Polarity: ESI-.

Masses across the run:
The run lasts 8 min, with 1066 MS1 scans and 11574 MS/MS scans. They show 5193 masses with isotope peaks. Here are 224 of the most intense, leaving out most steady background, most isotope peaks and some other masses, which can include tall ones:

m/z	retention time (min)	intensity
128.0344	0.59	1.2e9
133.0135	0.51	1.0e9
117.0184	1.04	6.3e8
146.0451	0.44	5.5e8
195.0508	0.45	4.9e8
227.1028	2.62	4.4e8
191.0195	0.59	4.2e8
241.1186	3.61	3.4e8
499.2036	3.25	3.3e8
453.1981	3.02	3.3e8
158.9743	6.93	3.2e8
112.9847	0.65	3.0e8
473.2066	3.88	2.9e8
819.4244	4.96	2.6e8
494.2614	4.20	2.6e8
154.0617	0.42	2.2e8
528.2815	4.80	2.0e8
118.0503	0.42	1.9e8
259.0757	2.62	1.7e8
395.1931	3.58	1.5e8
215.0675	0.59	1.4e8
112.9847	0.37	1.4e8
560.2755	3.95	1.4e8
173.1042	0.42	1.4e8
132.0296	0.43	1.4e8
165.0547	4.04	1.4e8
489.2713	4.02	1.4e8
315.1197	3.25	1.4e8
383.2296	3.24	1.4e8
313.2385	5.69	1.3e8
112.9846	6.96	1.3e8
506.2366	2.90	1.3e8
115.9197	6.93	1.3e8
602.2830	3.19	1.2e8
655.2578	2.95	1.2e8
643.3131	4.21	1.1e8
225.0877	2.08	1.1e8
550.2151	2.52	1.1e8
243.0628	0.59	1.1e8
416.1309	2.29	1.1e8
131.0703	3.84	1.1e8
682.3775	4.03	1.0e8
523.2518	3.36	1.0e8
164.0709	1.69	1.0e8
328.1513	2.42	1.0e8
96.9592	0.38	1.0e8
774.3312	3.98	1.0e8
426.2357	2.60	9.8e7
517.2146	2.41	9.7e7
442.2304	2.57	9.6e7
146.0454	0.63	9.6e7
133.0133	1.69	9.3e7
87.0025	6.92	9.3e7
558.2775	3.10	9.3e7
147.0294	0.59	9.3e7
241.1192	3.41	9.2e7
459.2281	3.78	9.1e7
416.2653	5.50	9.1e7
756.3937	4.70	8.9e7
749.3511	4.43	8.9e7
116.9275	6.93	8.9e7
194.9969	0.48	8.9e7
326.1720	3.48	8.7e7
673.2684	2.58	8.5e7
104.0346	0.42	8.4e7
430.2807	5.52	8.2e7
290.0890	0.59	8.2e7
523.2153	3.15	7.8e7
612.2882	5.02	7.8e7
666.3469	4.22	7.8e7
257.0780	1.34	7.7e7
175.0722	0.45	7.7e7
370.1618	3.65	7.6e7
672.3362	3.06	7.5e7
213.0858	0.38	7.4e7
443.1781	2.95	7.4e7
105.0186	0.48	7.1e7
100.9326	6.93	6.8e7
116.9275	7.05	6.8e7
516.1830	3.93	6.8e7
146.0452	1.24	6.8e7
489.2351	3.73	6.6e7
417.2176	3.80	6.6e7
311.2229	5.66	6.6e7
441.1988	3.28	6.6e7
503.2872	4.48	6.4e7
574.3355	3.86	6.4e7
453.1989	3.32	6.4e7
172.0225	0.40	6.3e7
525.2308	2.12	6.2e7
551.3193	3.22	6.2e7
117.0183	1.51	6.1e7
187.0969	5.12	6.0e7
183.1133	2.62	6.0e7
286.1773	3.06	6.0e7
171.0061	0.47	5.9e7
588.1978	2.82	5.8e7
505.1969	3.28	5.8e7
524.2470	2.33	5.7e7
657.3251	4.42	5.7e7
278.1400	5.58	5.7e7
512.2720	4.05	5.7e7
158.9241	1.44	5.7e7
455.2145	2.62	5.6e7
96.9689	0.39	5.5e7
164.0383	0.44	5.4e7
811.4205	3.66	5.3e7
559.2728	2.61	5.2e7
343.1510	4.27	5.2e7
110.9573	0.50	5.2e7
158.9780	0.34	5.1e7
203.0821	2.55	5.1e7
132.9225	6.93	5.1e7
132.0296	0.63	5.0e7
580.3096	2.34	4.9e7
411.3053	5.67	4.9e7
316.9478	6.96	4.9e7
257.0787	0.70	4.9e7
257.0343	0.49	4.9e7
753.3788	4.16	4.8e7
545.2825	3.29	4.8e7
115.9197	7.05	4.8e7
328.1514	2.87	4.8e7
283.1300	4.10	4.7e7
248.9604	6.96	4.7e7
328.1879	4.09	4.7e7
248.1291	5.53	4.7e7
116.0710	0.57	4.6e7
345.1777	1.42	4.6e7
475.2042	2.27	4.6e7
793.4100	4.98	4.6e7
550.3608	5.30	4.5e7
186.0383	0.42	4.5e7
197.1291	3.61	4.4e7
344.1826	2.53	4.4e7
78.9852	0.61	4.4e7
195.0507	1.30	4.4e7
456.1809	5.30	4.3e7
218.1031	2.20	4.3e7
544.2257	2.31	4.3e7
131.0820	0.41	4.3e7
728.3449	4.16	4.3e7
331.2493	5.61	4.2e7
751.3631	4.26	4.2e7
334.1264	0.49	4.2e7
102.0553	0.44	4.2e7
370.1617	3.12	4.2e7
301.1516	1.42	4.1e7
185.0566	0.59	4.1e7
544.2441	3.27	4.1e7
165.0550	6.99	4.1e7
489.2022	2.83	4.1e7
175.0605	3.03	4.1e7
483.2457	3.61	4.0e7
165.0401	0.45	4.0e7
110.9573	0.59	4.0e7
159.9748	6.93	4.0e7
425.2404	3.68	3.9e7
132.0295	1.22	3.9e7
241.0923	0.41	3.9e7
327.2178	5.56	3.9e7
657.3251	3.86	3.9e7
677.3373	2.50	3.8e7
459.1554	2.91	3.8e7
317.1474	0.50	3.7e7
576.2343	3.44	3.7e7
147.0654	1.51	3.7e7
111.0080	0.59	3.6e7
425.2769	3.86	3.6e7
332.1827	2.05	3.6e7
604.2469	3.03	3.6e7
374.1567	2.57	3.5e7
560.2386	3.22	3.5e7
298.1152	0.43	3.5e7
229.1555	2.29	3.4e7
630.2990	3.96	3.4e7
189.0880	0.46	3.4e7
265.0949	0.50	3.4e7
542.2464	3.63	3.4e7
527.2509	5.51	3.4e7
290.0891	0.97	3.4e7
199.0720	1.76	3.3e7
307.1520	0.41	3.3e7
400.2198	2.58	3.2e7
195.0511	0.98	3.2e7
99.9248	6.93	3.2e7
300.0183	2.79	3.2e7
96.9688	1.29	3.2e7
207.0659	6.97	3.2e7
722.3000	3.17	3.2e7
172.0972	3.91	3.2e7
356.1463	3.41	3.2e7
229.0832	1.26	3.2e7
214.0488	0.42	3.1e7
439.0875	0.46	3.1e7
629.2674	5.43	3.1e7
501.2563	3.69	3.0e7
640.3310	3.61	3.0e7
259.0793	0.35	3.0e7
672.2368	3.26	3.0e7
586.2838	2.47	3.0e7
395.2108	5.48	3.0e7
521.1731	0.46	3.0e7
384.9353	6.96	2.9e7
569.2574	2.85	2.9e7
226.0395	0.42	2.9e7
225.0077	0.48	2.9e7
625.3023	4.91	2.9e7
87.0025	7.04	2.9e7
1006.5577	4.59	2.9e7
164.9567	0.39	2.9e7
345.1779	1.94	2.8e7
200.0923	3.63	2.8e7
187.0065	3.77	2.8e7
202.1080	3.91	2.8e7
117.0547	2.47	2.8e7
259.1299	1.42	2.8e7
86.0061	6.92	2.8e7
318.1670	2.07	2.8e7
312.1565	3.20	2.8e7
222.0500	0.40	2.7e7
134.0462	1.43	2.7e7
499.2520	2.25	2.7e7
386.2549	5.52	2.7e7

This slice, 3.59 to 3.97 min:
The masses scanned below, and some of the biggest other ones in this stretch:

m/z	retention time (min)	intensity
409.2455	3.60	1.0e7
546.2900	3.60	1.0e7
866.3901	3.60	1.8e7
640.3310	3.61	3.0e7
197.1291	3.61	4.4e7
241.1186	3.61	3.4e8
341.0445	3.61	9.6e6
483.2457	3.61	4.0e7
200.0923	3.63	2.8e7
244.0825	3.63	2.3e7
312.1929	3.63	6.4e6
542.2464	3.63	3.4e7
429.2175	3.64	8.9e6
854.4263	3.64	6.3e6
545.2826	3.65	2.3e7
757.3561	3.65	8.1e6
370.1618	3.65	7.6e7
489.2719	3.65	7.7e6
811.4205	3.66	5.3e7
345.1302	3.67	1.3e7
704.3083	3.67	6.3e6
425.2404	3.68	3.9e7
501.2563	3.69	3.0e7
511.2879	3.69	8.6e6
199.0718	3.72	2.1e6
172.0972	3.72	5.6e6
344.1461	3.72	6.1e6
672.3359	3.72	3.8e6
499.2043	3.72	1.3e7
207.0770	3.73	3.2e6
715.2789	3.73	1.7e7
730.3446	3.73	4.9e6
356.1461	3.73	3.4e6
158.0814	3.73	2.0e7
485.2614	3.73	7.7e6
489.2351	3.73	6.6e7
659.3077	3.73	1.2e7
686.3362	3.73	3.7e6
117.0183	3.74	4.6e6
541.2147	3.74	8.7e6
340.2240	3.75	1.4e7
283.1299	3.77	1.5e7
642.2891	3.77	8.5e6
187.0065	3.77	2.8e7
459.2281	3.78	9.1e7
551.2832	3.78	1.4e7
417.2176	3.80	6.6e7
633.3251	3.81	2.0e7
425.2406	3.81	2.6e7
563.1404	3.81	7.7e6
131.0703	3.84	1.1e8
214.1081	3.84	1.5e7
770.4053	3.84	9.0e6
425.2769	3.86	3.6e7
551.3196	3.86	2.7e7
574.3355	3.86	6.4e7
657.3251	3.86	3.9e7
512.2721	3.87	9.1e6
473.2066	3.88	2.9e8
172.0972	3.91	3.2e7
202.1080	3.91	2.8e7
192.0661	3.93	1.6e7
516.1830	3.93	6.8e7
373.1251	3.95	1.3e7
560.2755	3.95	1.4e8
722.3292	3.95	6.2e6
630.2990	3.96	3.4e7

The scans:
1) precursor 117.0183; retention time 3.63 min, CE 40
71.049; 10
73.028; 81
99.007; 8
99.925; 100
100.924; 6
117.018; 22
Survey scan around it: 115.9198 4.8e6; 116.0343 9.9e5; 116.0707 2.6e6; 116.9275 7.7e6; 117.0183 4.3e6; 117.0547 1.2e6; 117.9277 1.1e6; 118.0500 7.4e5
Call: [M-H]- of C4H6O4; best candidate, uncertain: Succinic acid, O=C(O)CCC(=O)O. The spectrum may be mixed.

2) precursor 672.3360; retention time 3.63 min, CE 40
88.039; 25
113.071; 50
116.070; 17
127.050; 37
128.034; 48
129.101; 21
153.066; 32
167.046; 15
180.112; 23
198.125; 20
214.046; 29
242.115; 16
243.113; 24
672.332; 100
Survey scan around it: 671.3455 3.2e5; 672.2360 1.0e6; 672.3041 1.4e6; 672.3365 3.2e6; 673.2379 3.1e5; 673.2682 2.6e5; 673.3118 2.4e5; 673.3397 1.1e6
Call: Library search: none. No formula scored well. Small ions: 128.034 C5H6NO3-, 116.070 C5H10NO2-, 113.071 C5H9N2O-, 88.039 C3H6NO2-.

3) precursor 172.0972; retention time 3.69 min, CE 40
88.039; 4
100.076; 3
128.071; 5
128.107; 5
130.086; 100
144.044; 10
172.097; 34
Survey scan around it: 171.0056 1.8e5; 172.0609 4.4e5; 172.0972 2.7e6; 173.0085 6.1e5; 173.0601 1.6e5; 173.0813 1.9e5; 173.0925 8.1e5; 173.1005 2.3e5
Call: Ion C8H14NO3-, likely [M-H]- of C8H15NO3; structure open. (p = 1.00). Class: Carboxylic acids and derivatives.
Candidates for C8H15NO3 [M-H]-, with the chance of each:
- N-acetyl-l-leucine, CC(=O)NC(CC(C)C)C(=O)O: 18%
- N-Acetyl-allo-isoleucine, CCC(C)C(NC(C)=O)C(=O)O: 7%
- N-acetyl-d-norleucine, CCCCC(NC(C)=O)C(=O)O: 4%
- none of these: 71%
Annotated peaks:
- m/z 88.039 C3H6NO2- (loss of C5H8O)
- m/z 128.071 C6H10NO2- (loss of C2H4O)
- m/z 128.107 C7H14NO- (loss of CO2)
- m/z 130.086 C6H12NO2- (loss of C2H2O)
- m/z 172.097 precursor

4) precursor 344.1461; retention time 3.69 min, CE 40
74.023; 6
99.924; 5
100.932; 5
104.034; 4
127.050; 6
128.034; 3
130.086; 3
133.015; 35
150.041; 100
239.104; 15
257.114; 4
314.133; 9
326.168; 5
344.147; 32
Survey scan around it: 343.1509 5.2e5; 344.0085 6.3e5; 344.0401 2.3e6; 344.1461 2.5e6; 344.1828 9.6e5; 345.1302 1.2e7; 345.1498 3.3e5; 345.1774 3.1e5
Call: Composition C14H22N3O7-; not identified further. Another ion of the same compound would help confirm this. (p = 0.95).
Annotated peaks:
- m/z 74.023 C2H4NO2-
- m/z 104.034 C3H6NO3-
- m/z 127.050 C5H7N2O2-
- m/z 239.104 C11H15N2O4-
- m/z 257.114 C11H17N2O5- (loss of C3H5NO2)
- m/z 314.133 C13H20N3O6- (loss of CH2O)
- m/z 344.147 precursor

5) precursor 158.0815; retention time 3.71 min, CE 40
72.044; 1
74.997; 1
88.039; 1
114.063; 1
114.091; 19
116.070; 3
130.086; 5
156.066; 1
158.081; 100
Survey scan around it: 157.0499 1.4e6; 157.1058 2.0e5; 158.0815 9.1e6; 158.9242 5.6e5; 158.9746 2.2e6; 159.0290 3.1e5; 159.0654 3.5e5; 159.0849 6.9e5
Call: Composition C7H12NO3-; not identified further. (p = 1.00).
Annotated peaks:
- m/z 72.044 C3H6NO- (loss of C4H6O2)
- m/z 114.091 C6H12NO- (loss of CO2)
- m/z 116.070 C5H10NO2- (loss of C2H2O)
- m/z 130.086 C6H12NO2- (loss of CO)
- m/z 158.081 precursor

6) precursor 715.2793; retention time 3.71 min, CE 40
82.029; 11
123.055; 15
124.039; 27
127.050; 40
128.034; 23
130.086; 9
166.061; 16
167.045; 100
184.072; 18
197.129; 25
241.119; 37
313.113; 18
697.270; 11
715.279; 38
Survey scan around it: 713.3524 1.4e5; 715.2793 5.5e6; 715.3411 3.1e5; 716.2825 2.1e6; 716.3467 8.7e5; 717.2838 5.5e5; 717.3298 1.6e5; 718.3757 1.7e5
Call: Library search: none. No formula scored well. Small ions: 128.034 C5H6NO3-.

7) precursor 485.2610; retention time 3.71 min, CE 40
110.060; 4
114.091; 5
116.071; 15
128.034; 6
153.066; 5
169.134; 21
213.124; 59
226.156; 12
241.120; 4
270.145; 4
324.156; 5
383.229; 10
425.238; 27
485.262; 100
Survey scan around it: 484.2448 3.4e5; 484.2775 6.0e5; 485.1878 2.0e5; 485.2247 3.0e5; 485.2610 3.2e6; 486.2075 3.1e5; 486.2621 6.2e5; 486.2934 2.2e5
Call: Ion C22H37N4O8-, likely [M+CH3COO]- of C20H34N4O6; structure open. Another ion of the same compound would help confirm this. (p = 0.91).
Annotated peaks:
- m/z 110.060 C6H8NO-
- m/z 114.091 C6H12NO-
- m/z 116.071 C5H10NO2-
- m/z 128.034 C5H6NO3-
- m/z 153.066 C7H9N2O2-
- m/z 169.134 C9H17N2O-
- m/z 213.124 C10H17N2O3-
- m/z 270.145 C12H20N3O4-
- m/z 383.229 C18H31N4O5-
- m/z 425.238 C20H33N4O6- (loss of C2H4O2)
- m/z 485.262 precursor

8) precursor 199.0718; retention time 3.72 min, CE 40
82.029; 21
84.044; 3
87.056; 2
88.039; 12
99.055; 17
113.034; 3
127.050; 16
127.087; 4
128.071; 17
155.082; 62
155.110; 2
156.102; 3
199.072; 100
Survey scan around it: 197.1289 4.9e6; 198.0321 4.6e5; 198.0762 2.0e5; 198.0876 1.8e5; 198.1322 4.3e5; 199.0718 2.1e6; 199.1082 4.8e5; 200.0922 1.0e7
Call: Composition C8H11N2O4-; not identified further. Possibly formed in the source. (p = 1.00).
Annotated peaks:
- m/z 82.029 C4H4NO-
- m/z 84.044 C4H6NO-
- m/z 88.039 C3H6NO2-
- m/z 99.055 C4H7N2O-
- m/z 113.034 C4H5N2O2- (loss of C4H6O2)
- m/z 127.050 C5H7N2O2- (loss of C3H4O2)
- m/z 127.087 C6H11N2O- (loss of C2O3)
- m/z 128.071 C6H10NO2- (loss of C2HNO2)
- m/z 155.082 C7H11N2O2- (loss of CO2)
- m/z 199.072 precursor

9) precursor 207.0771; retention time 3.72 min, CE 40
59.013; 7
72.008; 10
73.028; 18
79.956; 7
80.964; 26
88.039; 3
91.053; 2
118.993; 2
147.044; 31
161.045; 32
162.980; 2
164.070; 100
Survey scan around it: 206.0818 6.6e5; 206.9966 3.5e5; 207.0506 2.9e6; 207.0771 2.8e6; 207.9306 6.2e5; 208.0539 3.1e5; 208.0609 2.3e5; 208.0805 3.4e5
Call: [M-H]- of C10H12N2O3; best candidate, uncertain: N-carbamoylphenylalanine, NC(=O)NC(Cc1ccccc1)C(=O)O. (p = 0.66) The spectrum may be mixed.
Candidates for C10H12N2O3 [M-H]-, with the chance of each:
- N-carbamoylphenylalanine, NC(=O)NC(Cc1ccccc1)C(=O)O: 66%
- none of these: 34%
Annotated peaks:
- m/z 59.013 C2H3O2-
- m/z 72.008 C2H2NO2-
- m/z 73.028 C3H5O2-
- m/z 147.044 C9H7O2- (loss of CH4N2O)
- m/z 164.070 C9H10NO2- (loss of HNCO)

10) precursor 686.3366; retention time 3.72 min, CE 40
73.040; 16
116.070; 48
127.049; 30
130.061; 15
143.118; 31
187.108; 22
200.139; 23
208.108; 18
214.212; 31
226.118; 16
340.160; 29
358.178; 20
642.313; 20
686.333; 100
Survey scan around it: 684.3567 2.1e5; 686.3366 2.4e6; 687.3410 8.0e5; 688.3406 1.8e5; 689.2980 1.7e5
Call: Composition C29H48N7O12-; not identified further. Another ion of the same compound would help confirm this. (p = 0.92).
Annotated peaks:
- m/z 73.040 C2H5N2O-
- m/z 116.070 C5H10NO2-
- m/z 127.049 C5H7N2O2-
- m/z 130.061 C4H8N3O2-
- m/z 143.118 C7H15N2O-
- m/z 187.108 C8H15N2O3-
- m/z 200.139 C9H18N3O2-
- m/z 208.108 C10H14N3O2-
- m/z 226.118 C10H16N3O3-
- m/z 686.333 precursor

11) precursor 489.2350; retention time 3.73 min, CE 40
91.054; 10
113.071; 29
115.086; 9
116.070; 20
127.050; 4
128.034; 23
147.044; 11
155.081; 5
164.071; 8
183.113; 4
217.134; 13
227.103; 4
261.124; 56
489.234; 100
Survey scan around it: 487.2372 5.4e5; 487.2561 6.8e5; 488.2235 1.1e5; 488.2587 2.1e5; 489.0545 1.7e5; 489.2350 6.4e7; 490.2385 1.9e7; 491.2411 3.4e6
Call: Ion C24H33N4O7-, likely [M-H]- of C24H34N4O7; structure open. (p = 0.97).
Candidates for C24H34N4O7 [M-H]-, with the chance of each:
- CC(C)C(N)C(=O)NC(CCC(=O)O)C(=O)N1CCCC1C(=O)NC(Cc1ccccc1)C(=O)O (in silico): 21%
- none of these: 79%
Annotated peaks:
- m/z 91.054 C7H7-
- m/z 113.071 C5H9N2O-
- m/z 115.086 C5H11N2O-
- m/z 116.070 C5H10NO2-
- m/z 127.050 C5H7N2O2-
- m/z 128.034 C5H6NO3-
- m/z 147.044 C9H7O2-
- m/z 155.081 C7H11N2O2-
- m/z 164.071 C9H10NO2-
- m/z 183.113 C9H15N2O2-
- m/z 217.134 C13H17N2O-
- m/z 227.103 C10H15N2O4-
- m/z 261.124 C14H17N2O3-
- m/z 489.234 precursor

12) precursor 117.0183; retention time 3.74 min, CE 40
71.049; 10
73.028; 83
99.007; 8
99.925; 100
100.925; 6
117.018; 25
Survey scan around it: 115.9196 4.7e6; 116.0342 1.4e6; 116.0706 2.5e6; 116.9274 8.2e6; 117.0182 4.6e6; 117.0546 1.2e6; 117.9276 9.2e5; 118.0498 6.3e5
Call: Ion C4H5O4-, likely [M-H]- of C4H6O4; structure open. The spectrum may be mixed.

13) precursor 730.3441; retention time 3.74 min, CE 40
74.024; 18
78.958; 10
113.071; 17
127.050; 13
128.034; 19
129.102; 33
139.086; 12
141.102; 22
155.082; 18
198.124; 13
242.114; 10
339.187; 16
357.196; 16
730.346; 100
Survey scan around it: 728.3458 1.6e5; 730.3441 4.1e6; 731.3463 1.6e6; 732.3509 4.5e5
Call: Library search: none. No formula scored well. Small ions: 128.034 C5H6NO3-, 74.024 C2H4NO2-. Often a marker: 74.024 (glycinate); isomers are possible.

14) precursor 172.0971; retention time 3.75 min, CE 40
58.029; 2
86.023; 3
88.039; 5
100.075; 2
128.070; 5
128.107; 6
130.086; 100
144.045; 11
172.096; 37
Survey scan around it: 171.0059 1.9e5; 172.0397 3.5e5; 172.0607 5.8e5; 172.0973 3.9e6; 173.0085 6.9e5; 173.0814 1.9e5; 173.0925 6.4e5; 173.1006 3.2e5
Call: Ion C8H14NO3-, likely [M-H]- of C8H15NO3; structure open. (p = 0.99).
Candidates for C8H15NO3 [M-H]-, with the chance of each:
- N-acetyl-l-leucine, CC(=O)NC(CC(C)C)C(=O)O: 18%
- N-Acetyl-allo-isoleucine, CCC(C)C(NC(C)=O)C(=O)O: 7%
- N-acetyl-d-norleucine, CCCCC(NC(C)=O)C(=O)O: 4%
- none of these: 71%
Annotated peaks:
- m/z 88.039 C3H6NO2- (loss of C5H8O)
- m/z 128.070 C6H10NO2- (loss of C2H4O)
- m/z 128.107 C7H14NO- (loss of CO2)
- m/z 130.086 C6H12NO2- (loss of C2H2O)
- m/z 172.096 precursor

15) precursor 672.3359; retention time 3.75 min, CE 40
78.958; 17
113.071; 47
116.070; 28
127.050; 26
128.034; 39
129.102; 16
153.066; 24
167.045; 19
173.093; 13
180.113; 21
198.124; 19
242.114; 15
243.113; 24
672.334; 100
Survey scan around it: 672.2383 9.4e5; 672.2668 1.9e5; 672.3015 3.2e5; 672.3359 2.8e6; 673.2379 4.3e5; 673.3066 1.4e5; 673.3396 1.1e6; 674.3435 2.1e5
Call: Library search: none. No formula scored well. Small ions: 128.034 C5H6NO3-, 116.070 C5H10NO2-, 113.071 C5H9N2O-.

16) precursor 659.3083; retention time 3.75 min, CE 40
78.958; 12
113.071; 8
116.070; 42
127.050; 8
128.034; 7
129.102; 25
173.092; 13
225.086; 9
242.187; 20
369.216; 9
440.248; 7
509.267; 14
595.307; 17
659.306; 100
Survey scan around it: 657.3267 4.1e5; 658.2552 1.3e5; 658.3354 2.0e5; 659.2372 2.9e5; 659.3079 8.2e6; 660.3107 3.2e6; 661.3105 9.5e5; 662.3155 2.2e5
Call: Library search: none. No formula scored well. Small ions: 128.034 C5H6NO3-, 116.070 C5H10NO2-, 113.071 C5H9N2O-.

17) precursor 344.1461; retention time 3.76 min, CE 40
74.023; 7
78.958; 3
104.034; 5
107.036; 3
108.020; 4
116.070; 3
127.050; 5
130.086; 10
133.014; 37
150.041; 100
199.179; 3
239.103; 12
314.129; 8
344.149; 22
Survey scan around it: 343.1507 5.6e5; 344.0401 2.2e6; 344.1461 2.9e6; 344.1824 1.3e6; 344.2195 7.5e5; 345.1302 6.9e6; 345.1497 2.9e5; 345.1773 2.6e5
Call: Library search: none. Formula candidates: C14H22N3O7-, score 0.32. Small ions: 74.023 C2H4NO2-. The spectrum may be mixed.

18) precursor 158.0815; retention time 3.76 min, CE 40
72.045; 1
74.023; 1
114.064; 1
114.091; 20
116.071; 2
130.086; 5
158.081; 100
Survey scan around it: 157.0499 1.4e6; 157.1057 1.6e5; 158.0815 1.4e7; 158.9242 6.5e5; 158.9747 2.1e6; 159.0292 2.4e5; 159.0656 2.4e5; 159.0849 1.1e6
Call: Composition C7H12NO3-; not identified further. (p = 1.00). Class: Carboxylic acids and derivatives.
Annotated peaks:
- m/z 114.091 C6H12NO- (loss of CO2)
- m/z 116.071 C5H10NO2- (loss of C2H2O)
- m/z 130.086 C6H12NO2- (loss of CO)
- m/z 158.081 precursor

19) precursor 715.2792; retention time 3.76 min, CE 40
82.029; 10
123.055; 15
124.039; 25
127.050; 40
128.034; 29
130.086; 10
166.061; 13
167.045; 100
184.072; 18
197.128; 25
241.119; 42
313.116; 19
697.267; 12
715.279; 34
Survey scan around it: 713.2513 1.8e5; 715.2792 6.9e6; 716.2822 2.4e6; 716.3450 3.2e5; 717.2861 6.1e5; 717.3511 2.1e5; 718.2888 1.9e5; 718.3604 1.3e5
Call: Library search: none. No formula scored well. Precursor loses H2O to 697.267. Small ions: 128.034 C5H6NO3-.

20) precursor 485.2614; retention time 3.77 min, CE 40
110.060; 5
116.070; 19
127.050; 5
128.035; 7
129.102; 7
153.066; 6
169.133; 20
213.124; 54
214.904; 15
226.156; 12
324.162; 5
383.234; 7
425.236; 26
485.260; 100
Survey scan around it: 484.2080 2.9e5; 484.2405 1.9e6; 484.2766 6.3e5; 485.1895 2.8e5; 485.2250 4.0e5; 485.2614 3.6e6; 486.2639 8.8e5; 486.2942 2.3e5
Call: Ion C22H37N4O8-, likely [M+CH3COO]- of C20H34N4O6; structure open. Another ion of the same compound would help confirm this. (p = 0.91).
Annotated peaks:
- m/z 110.060 C6H8NO-
- m/z 116.070 C5H10NO2-
- m/z 127.050 C5H7N2O2-
- m/z 128.035 C5H6NO3-
- m/z 129.102 C6H13N2O-
- m/z 153.066 C7H9N2O2-
- m/z 169.133 C9H17N2O-
- m/z 213.124 C10H17N2O3-
- m/z 324.162 C13H26NO8-
- m/z 425.236 C20H33N4O6- (loss of C2H4O2)
- m/z 485.260 precursor

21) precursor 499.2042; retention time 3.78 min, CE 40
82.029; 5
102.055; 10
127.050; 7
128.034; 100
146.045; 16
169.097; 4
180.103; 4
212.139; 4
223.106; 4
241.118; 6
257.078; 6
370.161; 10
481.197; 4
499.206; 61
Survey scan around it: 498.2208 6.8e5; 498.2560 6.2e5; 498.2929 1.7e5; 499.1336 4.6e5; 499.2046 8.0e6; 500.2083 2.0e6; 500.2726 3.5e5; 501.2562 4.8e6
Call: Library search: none. Formula candidates: C26H31N2O8-, score 0.10; C21H31N4O10-, score 0.10. Precursor loses C5H7NO3 to 370.161. Small ions: 128.034 C5H6NO3-, 102.055 C4H8NO2-, 82.029 C4H4NO-.

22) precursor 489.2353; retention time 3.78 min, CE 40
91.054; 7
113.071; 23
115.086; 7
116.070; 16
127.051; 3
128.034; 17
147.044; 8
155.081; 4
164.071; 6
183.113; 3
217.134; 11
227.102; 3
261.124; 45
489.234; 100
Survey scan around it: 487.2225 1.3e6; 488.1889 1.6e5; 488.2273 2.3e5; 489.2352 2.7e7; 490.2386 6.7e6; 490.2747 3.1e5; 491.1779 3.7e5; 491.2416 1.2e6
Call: Ion C24H33N4O7-, likely [M-H]- of C24H34N4O7; structure open. (p = 0.97).
Candidates for C24H34N4O7 [M-H]-, with the chance of each:
- CC(C)C(N)C(=O)NC(CCC(=O)O)C(=O)N1CCCC1C(=O)NC(Cc1ccccc1)C(=O)O (in silico): 21%
- none of these: 79%
Annotated peaks:
- m/z 91.054 C7H7-
- m/z 113.071 C5H9N2O-
- m/z 115.086 C5H11N2O-
- m/z 116.070 C5H10NO2-
- m/z 127.051 C5H7N2O2-
- m/z 128.034 C5H6NO3-
- m/z 147.044 C9H7O2-
- m/z 155.081 C7H11N2O2-
- m/z 164.071 C9H10NO2-
- m/z 183.113 C9H15N2O2-
- m/z 217.134 C13H17N2O-
- m/z 227.102 C10H15N2O4-
- m/z 489.234 precursor

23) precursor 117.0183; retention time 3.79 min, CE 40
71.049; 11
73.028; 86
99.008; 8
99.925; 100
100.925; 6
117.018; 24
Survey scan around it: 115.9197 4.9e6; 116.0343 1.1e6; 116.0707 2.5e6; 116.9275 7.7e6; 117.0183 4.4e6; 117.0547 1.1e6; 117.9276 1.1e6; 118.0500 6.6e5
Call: Ion C4H5O4-, likely [M-H]- of C4H6O4; structure open. The spectrum may be mixed.

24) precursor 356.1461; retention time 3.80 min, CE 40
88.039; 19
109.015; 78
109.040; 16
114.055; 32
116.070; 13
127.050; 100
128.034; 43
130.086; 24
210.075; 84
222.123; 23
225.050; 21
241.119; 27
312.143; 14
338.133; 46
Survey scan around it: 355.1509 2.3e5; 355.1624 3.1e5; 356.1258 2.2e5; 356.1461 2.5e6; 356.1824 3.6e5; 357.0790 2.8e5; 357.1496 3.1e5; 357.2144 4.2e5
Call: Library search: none. Formula candidates: C15H22N3O7-, score 0.66. The first would be C15H23N3O7 as [M-H]-. If C15H22N3O7-: assigned ions: 338.133 C15H20N3O6-, 225.050 C9H9N2O5-, 222.123 C11H16N3O2-, 210.075 C10H12NO4-, 130.086 C6H12NO2-, 128.034 C5H6NO3-, 127.050 C5H7N2O2-, 116.070 C5H10NO2-, 114.055 C5H8NO2-, 109.040 C5H5N2O-, 88.039 C3H6NO2-. Precursor loses H2O to 338.133.

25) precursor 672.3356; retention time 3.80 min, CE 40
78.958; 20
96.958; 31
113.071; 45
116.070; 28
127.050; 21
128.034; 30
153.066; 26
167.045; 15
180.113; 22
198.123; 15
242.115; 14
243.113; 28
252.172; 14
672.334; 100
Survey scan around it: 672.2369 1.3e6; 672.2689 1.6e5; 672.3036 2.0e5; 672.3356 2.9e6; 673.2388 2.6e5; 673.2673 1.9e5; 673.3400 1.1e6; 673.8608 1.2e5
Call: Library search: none. No formula scored well. Small ions: 128.034 C5H6NO3-, 116.070 C5H10NO2-.

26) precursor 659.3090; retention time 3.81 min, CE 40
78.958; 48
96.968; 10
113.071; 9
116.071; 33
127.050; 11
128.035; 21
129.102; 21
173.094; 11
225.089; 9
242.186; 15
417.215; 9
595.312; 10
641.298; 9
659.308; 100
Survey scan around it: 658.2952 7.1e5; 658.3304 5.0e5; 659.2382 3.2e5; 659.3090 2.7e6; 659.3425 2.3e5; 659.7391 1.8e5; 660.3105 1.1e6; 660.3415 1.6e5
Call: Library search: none. No formula scored well. Small ions: 128.035 C5H6NO3-, 116.071 C5H10NO2-, 113.071 C5H9N2O-.

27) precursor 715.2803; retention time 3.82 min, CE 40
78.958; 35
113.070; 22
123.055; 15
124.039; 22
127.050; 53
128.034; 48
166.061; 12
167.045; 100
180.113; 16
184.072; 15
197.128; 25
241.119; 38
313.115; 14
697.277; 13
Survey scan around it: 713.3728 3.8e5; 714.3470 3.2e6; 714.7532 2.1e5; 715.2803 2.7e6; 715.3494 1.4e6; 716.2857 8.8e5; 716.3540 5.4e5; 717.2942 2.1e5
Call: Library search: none. Formula candidates: C27H48N4O16P-, score 0.09. Small ions: 128.034 C5H6NO3-.

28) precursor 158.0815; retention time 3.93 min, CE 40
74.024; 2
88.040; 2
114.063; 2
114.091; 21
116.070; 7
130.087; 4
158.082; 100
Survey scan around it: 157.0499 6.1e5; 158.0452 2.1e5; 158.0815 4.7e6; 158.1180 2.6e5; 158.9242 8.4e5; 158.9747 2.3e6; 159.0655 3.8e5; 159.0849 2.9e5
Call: Composition C7H12NO3-; not identified further. (p = 1.00). Class: Carboxylic acids and derivatives.
Annotated peaks:
- m/z 74.024 C2H4NO2- (loss of C5H8O)
- m/z 88.040 C3H6NO2- (loss of C4H6O)
- m/z 114.091 C6H12NO- (loss of CO2)
- m/z 116.070 C5H10NO2- (loss of C2H2O)
- m/z 130.087 C6H12NO2- (loss of CO)
- m/z 158.082 precursor

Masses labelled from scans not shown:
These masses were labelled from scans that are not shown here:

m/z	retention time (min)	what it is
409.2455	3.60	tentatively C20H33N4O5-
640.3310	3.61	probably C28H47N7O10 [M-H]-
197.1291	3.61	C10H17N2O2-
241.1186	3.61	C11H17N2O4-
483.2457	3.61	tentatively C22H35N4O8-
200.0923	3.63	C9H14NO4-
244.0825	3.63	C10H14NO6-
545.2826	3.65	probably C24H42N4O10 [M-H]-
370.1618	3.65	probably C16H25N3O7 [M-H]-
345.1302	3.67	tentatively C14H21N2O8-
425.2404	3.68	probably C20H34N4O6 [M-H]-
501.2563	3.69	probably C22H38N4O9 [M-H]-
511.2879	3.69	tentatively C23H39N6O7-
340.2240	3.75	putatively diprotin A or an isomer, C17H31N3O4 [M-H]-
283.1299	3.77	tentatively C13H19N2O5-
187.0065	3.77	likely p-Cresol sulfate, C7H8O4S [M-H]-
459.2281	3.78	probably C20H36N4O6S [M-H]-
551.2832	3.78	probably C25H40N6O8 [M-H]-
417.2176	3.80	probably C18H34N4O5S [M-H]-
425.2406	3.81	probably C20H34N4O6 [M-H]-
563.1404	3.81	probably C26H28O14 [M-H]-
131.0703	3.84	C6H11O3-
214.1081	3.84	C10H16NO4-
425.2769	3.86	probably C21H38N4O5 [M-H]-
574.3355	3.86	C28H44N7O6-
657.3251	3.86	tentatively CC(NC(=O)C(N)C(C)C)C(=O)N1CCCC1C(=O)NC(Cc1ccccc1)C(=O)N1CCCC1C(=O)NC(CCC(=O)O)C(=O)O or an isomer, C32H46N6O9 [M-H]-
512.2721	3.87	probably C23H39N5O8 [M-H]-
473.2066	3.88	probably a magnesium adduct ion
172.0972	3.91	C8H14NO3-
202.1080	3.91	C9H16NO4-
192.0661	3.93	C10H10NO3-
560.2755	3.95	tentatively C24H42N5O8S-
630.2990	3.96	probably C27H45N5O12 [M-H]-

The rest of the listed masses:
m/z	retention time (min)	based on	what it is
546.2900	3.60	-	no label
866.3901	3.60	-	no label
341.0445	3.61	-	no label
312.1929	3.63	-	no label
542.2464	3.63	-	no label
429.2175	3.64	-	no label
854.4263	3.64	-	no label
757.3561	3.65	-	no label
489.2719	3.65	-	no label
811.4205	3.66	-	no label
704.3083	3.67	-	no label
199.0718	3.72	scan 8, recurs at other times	C8H11N2O4- (perhaps background, or a peak's tail)
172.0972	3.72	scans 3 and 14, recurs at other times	probably C8H15NO3 [M-H]- (perhaps background, or a peak's tail)
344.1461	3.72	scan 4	probably C14H22N3O7-
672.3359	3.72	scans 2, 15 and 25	no label
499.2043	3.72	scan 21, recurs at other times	no label (perhaps background, or a peak's tail)
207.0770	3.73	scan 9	tentatively N-carbamoylphenylalanine, C10H12N2O3 [M-H]- (the spectrum may be mixed)
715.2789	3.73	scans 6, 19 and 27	no label
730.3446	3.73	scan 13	no label
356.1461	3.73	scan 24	no label
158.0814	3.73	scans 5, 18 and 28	C7H12NO3-
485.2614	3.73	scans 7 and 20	probably C20H34N4O6 [M+CH3COO]-
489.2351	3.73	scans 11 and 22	probably C24H34N4O7 [M-H]-
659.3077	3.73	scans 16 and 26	no label
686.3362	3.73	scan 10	probably C29H48N7O12-
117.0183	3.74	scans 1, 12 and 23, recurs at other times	tentatively Succinic acid, C4H6O4 [M-H]- (the spectrum may be mixed) (perhaps background, or a peak's tail)
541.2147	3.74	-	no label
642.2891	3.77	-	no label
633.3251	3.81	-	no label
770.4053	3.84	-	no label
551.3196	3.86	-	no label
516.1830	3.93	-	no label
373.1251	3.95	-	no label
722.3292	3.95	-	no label